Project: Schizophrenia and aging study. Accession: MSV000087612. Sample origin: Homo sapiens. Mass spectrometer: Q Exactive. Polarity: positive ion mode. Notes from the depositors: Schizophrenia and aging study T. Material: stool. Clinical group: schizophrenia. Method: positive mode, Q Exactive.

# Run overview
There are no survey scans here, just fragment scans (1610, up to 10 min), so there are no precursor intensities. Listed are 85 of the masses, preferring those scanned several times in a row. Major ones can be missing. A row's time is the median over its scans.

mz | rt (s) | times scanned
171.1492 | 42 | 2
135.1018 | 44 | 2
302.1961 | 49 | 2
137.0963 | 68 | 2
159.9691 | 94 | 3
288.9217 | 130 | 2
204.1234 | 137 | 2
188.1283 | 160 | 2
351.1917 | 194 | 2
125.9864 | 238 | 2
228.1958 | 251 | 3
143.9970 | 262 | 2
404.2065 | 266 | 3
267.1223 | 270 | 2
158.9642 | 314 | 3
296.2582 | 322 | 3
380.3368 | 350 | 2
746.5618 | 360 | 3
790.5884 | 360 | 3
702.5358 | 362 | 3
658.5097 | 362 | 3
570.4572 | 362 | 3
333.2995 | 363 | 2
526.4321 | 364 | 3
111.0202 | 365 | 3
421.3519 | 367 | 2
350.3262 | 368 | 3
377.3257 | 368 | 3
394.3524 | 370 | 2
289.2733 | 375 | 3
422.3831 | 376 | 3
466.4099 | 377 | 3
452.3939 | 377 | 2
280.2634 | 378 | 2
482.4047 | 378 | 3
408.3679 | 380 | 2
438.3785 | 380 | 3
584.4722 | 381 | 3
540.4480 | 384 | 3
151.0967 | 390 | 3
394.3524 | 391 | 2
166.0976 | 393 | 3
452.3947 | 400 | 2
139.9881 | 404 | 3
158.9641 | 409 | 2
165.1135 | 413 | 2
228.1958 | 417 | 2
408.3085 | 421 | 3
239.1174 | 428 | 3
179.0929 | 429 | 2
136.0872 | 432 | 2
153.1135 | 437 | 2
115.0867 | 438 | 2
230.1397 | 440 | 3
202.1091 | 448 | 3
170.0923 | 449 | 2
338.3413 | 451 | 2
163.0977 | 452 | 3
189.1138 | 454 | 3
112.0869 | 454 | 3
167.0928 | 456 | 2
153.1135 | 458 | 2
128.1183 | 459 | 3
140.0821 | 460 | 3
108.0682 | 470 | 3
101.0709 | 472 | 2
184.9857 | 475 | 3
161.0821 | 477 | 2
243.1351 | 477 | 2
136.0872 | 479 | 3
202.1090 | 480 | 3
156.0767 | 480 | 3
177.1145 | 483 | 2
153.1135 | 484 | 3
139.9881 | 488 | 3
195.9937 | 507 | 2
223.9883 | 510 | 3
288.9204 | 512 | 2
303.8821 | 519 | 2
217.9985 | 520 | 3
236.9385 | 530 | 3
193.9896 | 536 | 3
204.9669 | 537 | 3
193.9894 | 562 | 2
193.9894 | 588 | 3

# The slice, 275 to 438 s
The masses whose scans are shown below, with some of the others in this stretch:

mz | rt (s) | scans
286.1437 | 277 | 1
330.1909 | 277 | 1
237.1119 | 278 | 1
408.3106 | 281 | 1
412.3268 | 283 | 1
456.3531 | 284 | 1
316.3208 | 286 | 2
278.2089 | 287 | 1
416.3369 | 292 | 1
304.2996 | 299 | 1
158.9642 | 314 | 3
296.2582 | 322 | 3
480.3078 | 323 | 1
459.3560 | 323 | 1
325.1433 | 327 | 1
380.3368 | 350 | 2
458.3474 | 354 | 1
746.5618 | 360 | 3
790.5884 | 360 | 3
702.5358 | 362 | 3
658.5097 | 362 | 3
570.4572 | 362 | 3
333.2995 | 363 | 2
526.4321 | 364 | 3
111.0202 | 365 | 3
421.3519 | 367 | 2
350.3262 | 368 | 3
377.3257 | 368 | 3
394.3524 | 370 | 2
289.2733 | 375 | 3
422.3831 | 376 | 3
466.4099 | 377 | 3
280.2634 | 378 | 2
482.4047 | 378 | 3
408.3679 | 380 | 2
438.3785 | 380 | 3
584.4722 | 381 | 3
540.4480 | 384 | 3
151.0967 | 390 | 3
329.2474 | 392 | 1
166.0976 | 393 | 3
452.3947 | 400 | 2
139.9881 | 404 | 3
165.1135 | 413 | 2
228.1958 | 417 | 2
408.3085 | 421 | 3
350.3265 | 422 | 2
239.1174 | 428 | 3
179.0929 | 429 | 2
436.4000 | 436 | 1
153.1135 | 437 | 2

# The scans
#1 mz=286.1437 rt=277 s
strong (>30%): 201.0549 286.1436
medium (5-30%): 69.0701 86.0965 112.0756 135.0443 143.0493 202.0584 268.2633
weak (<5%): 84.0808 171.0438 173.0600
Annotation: [M+H]+, C17H19NO3, C1CCCCN1C(=O)C=CC=Cc1ccc2c(c1)OCO2, Piperine [level 2]. Belongs to Alkaloids and derivatives.
Assigned peaks:
- m/z 69.0701 C5H9+
- m/z 84.0808 C5H10N+ tetrahydropyridinium (piperidine type)
- m/z 86.0965 C5H12N+
- m/z 112.0756 C6H10NO+
- m/z 135.0443 C8H7O2+
- m/z 143.0493 C10H7O+
- m/z 171.0438 C11H7O2+
- m/z 173.0600 C11H9O2+
- m/z 201.0549 C12H9O3+
- m/z 286.1436 C17H20NO3+ (precursor)

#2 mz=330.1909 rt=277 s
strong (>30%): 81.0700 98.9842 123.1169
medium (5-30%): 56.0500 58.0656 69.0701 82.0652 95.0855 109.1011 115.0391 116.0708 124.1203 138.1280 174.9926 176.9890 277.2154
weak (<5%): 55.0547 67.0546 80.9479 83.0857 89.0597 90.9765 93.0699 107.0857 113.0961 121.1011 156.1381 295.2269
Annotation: C16H28NO6+; most likely C16H27NO6 as [M+H]+. No structure assigned. (p = 0.95). Likely class: Fatty Acyls.
Assigned peaks:
- m/z 55.0547 C4H7+
- m/z 56.0500 C3H6N+
- m/z 58.0656 C3H8N+
- m/z 67.0546 C5H7+
- m/z 69.0701 C5H9+
- m/z 81.0700 C6H9+
- m/z 82.0652 C5H8N+
- m/z 83.0857 C6H11+
- m/z 93.0699 C7H9+
- m/z 95.0855 C7H11+
- m/z 107.0857 C8H11+
- m/z 109.1011 C8H13+
- m/z 113.0961 C7H13O+
- m/z 115.0391 C5H7O3+
- m/z 116.0708 C5H10NO2+
- m/z 121.1011 C9H13+
- m/z 123.1169 C9H15+
- m/z 138.1280 C9H16N+
- m/z 156.1381 C9H18NO+

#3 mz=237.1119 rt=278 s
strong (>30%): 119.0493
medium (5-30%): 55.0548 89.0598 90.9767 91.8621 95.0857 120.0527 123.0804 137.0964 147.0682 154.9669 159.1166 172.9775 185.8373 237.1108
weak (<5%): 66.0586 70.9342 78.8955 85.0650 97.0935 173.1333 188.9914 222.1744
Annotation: C13H17O4+; most likely C13H16O4 as [M+H]+. No structure assigned. (p = 0.91). Likely class: Benzene and substituted derivatives.
Assigned peaks:
- m/z 55.0548 C4H7+
- m/z 85.0650 C5H9O+
- m/z 89.0598 C4H9O2+
- m/z 95.0857 C7H11+
- m/z 119.0493 C8H7O+
- m/z 123.0804 C8H11O+
- m/z 137.0964 C9H13O+
- m/z 159.1166 C12H15+
- m/z 237.1108 C13H17O4+ (precursor)

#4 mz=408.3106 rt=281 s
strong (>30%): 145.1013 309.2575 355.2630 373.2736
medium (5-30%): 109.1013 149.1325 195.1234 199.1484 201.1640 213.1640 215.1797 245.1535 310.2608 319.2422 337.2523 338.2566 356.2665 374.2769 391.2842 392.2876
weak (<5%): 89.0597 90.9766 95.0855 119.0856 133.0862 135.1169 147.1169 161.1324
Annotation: [M+NH4]+ of C24H38O4. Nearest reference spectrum 12-Ketolithocholic acid, CC(CCC(=O)O)C1CCC2C3CCC4CC(O)CCC4(C)C3CC(=O)C12C; the fit is partial, so an isomer is as likely. Belongs to Lipids and lipid-like molecules / Steroids and steroid derivatives.
Assigned peaks:
- m/z 109.1013 C8H13+
- m/z 309.2575 C23H33+
- m/z 337.2523 C24H33O+
- m/z 355.2630 C24H35O2+
- m/z 373.2736 C24H37O3+
- m/z 391.2842 C24H39O4+

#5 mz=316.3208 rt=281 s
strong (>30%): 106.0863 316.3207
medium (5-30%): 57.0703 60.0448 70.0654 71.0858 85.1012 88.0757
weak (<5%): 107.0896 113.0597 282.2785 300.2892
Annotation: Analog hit: 2,2'-(Tetradecylimino)diethanol | CCCCCCCCCCCCCCN(CCO)CCO | [M+H]+ | delta +14.0157 | +CH2. 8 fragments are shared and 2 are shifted. So [M+H]+ of C19H41NO2. The formula is firmer than the structure.
Assigned peaks:
- m/z 57.0703 C4H9+
- m/z 60.0448 C2H6NO+
- m/z 70.0654 C4H8N+
- m/z 71.0858 C5H11+
- m/z 85.1012 C6H13+
- m/z 88.0757 C4H10NO+
- m/z 106.0863 C4H12NO2+
- m/z 316.3207 C19H42NO2+ (precursor)

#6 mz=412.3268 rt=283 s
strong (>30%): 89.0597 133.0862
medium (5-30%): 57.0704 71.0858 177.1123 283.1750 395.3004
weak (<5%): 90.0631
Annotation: C20H46NO7+; most likely C20H42O7 as [M+NH4]+. No structure assigned. (p = 0.98). Likely class: Organooxygen compounds.
Assigned peaks:
- m/z 57.0704 C4H9+
- m/z 71.0858 C5H11+
- m/z 89.0597 C4H9O2+
- m/z 133.0862 C6H13O3+
- m/z 177.1123 C8H17O4+
- m/z 283.1750 C12H27O7+
- m/z 395.3004 C20H43O7+
Chance of each structure for C20H42O7 [M+NH4]+:
- 47% CCCCCCCCOCCOCCOCCOCCOCCOCCO
- 4% CCCCC(CC)COCCOCCOCCOCCOCCOCCO
- 49% something else

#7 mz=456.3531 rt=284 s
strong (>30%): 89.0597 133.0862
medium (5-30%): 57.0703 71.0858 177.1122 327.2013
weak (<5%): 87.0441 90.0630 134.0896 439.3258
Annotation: C22H50NO8+; most likely C22H46O8 as [M+NH4]+. No structure assigned. (p = 1.00). Likely class: Organooxygen compounds.
Assigned peaks:
- m/z 57.0703 C4H9+
- m/z 71.0858 C5H11+
- m/z 89.0597 C4H9O2+
- m/z 133.0862 C6H13O3+
- m/z 177.1122 C8H17O4+
- m/z 327.2013 C14H31O8+
Chance of each structure for C22H46O8 [M+NH4]+:
- 47% CCCCCCCCOCCOCCOCCOCCOCCOCCOCCO
- 9% CCCCC(CC)COCCOCCOCCOCCOCCOCCOCCO
- 44% something else

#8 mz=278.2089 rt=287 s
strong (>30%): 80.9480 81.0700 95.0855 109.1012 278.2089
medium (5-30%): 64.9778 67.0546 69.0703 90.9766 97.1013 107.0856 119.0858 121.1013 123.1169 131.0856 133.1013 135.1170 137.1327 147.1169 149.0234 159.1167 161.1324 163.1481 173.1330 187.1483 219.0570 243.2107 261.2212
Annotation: Composition C15H29NNaO2+; not identified further. Another ion of the same compound would help confirm this. (p = 0.98).
Assigned peaks:
- m/z 67.0546 C5H7+
- m/z 69.0703 C5H9+
- m/z 81.0700 C6H9+
- m/z 95.0855 C7H11+
- m/z 97.1013 C7H13+
- m/z 107.0856 C8H11+
- m/z 109.1012 C8H13+
- m/z 119.0858 C9H11+
- m/z 121.1013 C9H13+
- m/z 123.1169 C9H15+
- m/z 131.0856 C10H11+
- m/z 133.1013 C10H13+
- m/z 135.1170 C10H15+
- m/z 137.1327 C10H17+
- m/z 147.1169 C11H15+
- m/z 159.1167 C12H15+
- m/z 161.1324 C12H17+
- m/z 163.1481 C12H19+
- m/z 173.1330 C13H17+
- m/z 187.1483 C14H19+
- m/z 278.2089 C15H29NNaO2+ (precursor)

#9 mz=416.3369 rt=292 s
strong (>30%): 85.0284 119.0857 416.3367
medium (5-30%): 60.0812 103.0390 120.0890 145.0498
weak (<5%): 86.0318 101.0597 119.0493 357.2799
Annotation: Lipid: CAR 16:0;O (C23H45NO5, [M+H]+).
Assigned peaks:
- m/z 60.0812 C3H10N+
- m/z 85.0284 C4H5O2+
- m/z 103.0390 C4H7O3+
- m/z 119.0857 C9H11+
- m/z 145.0498 C6H9O4+
- m/z 416.3367 C23H46NO5+ (precursor)

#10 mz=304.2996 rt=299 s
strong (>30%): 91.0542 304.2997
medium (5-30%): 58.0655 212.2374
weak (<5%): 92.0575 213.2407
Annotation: Composition C21H38N+; not identified further. (p = 1.00). Likely class: Benzene and substituted derivatives.
Assigned peaks:
- m/z 58.0655 C3H8N+
- m/z 91.0542 C7H7+
- m/z 212.2374 C14H30N+
- m/z 304.2997 C21H38N+ (precursor)

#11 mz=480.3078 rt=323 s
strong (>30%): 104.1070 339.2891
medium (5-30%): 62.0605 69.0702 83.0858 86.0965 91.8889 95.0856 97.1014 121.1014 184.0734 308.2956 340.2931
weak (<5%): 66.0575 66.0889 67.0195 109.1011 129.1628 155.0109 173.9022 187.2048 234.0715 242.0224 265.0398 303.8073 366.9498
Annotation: Composition C23H47NO7P+; not identified further. (p = 1.00). Likely class: Glycerophospholipids.
Assigned peaks:
- m/z 62.0605 C2H8NO+
- m/z 69.0702 C5H9+
- m/z 83.0858 C6H11+
- m/z 86.0965 C5H12N+
- m/z 95.0856 C7H11+
- m/z 97.1014 C7H13+
- m/z 104.1070 C5H14NO+
- m/z 121.1014 C9H13+
- m/z 155.0109 C3H8O5P+
- m/z 184.0734 C5H15NO4P+
- m/z 187.2048 C12H27O+
- m/z 308.2956 C20H38NO+
- m/z 339.2891 C21H39O3+

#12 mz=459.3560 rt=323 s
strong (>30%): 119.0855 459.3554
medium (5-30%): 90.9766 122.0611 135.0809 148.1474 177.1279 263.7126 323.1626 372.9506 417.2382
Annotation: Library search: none. No formula scored well. By mass alone: 135.0809 C9H11O+, 119.0855 C9H11+.

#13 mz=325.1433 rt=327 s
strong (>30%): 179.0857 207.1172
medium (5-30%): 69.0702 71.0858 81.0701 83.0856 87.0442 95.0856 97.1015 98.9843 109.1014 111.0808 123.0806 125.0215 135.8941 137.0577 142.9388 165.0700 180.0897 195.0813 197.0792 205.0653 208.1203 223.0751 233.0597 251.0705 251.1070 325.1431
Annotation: C20H21O4+; most likely C20H20O4 as [M+H]+. No structure assigned. (p = 0.95).
Assigned peaks:
- m/z 69.0702 C5H9+
- m/z 71.0858 C5H11+
- m/z 81.0701 C6H9+
- m/z 83.0856 C6H11+
- m/z 87.0442 C4H7O2+
- m/z 95.0856 C7H11+
- m/z 97.1015 C7H13+
- m/z 109.1014 C8H13+
- m/z 111.0808 C7H11O+
- m/z 123.0806 C8H11O+
- m/z 165.0700 C13H9+
- m/z 179.0857 C14H11+
- m/z 195.0813 C14H11O+
- m/z 205.0653 C15H9O+
- m/z 207.1172 C16H15+
- m/z 223.0751 C15H11O2+
- m/z 251.0705 C16H11O3+
- m/z 251.1070 C17H15O2+
- m/z 325.1431 C20H21O4+ (precursor)

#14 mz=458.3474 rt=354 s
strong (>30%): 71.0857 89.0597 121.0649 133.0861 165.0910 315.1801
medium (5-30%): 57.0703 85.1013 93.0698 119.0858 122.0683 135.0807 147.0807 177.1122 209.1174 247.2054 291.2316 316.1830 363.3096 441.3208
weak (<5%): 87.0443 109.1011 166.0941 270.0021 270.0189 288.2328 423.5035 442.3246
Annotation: Composition C25H48NO6+; not identified further. (p = 1.00). Likely class: Benzene and substituted derivatives.
Assigned peaks:
- m/z 57.0703 C4H9+
- m/z 71.0857 C5H11+
- m/z 85.1013 C6H13+
- m/z 93.0698 C7H9+
- m/z 109.1011 C8H13+
- m/z 119.0858 C9H11+
- m/z 121.0649 C8H9O+
- m/z 135.0807 C9H11O+
- m/z 147.0807 C10H11O+
- m/z 165.0910 C10H13O2+
- m/z 209.1174 C12H17O3+
- m/z 247.2054 C17H27O+
- m/z 315.1801 C16H27O6+
- m/z 441.3208 C25H45O6+

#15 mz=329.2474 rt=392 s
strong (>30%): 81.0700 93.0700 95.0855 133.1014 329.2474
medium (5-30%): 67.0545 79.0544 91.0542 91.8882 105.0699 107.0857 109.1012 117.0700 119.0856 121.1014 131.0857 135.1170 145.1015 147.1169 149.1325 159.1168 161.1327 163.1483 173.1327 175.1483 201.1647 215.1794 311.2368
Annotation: Composition C22H33O2+; not identified further. (p = 1.00). Likely class: Fatty Acyls.
Assigned peaks:
- m/z 67.0545 C5H7+
- m/z 79.0544 C6H7+
- m/z 81.0700 C6H9+
- m/z 91.0542 C7H7+
- m/z 93.0700 C7H9+
- m/z 95.0855 C7H11+
- m/z 105.0699 C8H9+
- m/z 107.0857 C8H11+
- m/z 109.1012 C8H13+
- m/z 117.0700 C9H9+
- m/z 119.0856 C9H11+
- m/z 121.1014 C9H13+
- m/z 131.0857 C10H11+
- m/z 133.1014 C10H13+
- m/z 135.1170 C10H15+
- m/z 145.1015 C11H13+
- m/z 147.1169 C11H15+
- m/z 149.1325 C11H17+
- m/z 159.1168 C12H15+
- m/z 161.1327 C12H17+
- m/z 163.1483 C12H19+
- m/z 173.1327 C13H17+
- m/z 175.1483 C13H19+
- m/z 201.1647 C15H21+
- m/z 215.1794 C16H23+
- m/z 311.2368 C22H31O+
- m/z 329.2474 C22H33O2+ (precursor)

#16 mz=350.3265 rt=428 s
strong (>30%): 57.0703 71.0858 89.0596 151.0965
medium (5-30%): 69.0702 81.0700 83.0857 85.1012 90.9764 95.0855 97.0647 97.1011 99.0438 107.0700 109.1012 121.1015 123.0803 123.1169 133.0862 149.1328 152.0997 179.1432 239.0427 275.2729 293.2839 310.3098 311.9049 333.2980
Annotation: C19H44NO4+; most likely C19H40O4 as [M+NH4]+. No structure assigned. (p = 0.90). Likely class: Organooxygen compounds.
Assigned peaks:
- m/z 57.0703 C4H9+
- m/z 69.0702 C5H9+
- m/z 71.0858 C5H11+
- m/z 81.0700 C6H9+
- m/z 83.0857 C6H11+
- m/z 85.1012 C6H13+
- m/z 95.0855 C7H11+
- m/z 97.0647 C6H9O+
- m/z 97.1011 C7H13+
- m/z 99.0438 C5H7O2+
- m/z 107.0700 C4H11O3+
- m/z 109.1012 C8H13+
- m/z 121.1015 C9H13+
- m/z 123.0803 C8H11O+
- m/z 123.1169 C9H15+
- m/z 149.1328 C11H17+
- m/z 151.0965 C6H15O4+
- m/z 179.1432 C12H19O+
Chance of each structure for C19H40O4 [M+NH4]+:
- 44% 2-[2-(2-tridecoxyethoxy)ethoxy]ethanol, CCCCCCCCCCCCCOCCOCCOCCO
- 4% 2-[2-[2-(11-methyldodecoxy)ethoxy]ethoxy]ethanol, CC(C)CCCCCCCCCCOCCOCCOCCO
- 52% something else

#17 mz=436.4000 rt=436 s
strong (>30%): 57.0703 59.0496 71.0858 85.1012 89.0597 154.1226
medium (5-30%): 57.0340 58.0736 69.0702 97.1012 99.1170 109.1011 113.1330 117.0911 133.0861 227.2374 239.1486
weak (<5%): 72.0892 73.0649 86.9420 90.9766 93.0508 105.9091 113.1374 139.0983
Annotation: Composition C24H54NO5+; not identified further. (p = 0.99). Likely class: Organooxygen compounds.
Assigned peaks:
- m/z 57.0340 C3H5O+
- m/z 57.0703 C4H9+
- m/z 59.0496 C3H7O+
- m/z 69.0702 C5H9+
- m/z 71.0858 C5H11+
- m/z 73.0649 C4H9O+
- m/z 85.1012 C6H13+
- m/z 97.1012 C7H13+
- m/z 99.1170 C7H15+
- m/z 109.1011 C8H13+
- m/z 113.1330 C8H17+
- m/z 117.0911 C6H13O2+
- m/z 154.1226 C9H16NO+
- m/z 227.2374 C15H31O+

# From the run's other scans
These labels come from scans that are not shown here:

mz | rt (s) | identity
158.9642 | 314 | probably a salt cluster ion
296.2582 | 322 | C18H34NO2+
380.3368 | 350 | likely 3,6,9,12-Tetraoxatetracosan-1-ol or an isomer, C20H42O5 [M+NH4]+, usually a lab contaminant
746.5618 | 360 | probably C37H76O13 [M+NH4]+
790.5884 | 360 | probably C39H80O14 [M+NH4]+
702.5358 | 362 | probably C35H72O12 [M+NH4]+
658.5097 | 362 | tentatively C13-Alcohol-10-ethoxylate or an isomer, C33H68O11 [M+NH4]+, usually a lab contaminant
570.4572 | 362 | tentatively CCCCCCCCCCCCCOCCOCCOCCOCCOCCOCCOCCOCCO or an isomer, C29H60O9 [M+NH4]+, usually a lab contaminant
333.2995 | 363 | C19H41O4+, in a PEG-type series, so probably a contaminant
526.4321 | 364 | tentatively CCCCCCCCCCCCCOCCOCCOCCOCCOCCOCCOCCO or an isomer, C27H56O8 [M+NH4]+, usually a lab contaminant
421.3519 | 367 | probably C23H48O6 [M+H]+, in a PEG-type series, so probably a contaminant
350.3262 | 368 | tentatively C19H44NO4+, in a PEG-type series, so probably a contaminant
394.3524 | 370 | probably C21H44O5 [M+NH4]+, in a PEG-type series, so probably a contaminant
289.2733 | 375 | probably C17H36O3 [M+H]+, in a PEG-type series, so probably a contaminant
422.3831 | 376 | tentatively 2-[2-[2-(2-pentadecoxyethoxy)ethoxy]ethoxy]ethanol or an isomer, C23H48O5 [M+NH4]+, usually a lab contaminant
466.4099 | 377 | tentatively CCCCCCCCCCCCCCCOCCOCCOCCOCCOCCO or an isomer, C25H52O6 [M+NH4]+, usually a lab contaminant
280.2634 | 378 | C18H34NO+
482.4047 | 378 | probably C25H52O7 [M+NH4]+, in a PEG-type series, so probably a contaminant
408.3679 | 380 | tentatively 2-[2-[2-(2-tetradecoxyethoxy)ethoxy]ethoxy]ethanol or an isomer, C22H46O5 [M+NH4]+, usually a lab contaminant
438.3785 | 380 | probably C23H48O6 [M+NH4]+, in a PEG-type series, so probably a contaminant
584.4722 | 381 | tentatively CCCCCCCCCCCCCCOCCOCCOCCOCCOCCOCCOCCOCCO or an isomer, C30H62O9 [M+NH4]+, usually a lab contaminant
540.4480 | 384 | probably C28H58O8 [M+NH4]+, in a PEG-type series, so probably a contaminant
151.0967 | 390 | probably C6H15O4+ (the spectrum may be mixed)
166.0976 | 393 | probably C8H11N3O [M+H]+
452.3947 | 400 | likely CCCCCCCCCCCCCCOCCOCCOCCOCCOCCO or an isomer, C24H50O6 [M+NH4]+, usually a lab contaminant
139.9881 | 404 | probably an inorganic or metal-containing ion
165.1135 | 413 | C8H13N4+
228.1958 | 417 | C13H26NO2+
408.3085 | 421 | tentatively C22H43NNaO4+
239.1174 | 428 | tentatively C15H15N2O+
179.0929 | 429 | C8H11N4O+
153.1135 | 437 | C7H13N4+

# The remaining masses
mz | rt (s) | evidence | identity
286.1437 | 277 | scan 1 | putatively Piperine, C17H19NO3 [M+H]+
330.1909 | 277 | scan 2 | probably C16H27NO6 [M+H]+
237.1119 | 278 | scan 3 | probably C13H16O4 [M+H]+
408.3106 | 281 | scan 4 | tentatively 12-Ketolithocholic acid or an isomer, C24H38O4 [M+NH4]+
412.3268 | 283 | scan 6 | probably C20H42O7 [M+NH4]+, in a PEG-type series, so probably a contaminant
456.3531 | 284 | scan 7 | probably C22H46O8 [M+NH4]+, in a PEG-type series, so probably a contaminant
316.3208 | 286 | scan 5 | probably C19H41NO2 [M+H]+
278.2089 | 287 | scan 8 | probably C15H29NNaO2+
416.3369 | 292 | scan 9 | CAR 16:0;O, C23H45NO5 [M+H]+
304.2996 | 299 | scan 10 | C21H38N+
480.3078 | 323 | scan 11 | C23H47NO7P+
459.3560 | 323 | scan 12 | unlabelled
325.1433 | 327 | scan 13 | probably C20H20O4 [M+H]+
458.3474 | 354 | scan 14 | C25H48NO6+
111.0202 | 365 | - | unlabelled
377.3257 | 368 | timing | probably [M+H]+ of the molecule that gives 394.3524 (C21H44O5), in a PEG-type series, so probably a contaminant
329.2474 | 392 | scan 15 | C22H33O2+
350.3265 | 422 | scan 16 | probably C19H40O4 [M+NH4]+, in a PEG-type series, so probably a contaminant
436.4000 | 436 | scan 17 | C24H54NO5+

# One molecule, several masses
- At 370 s, 2 masses probably come from one molecule, C21H44O5, in a PEG-type series, so probably a contaminant: 394.3524 [M+NH4]+ and 377.3257 [M+H]+.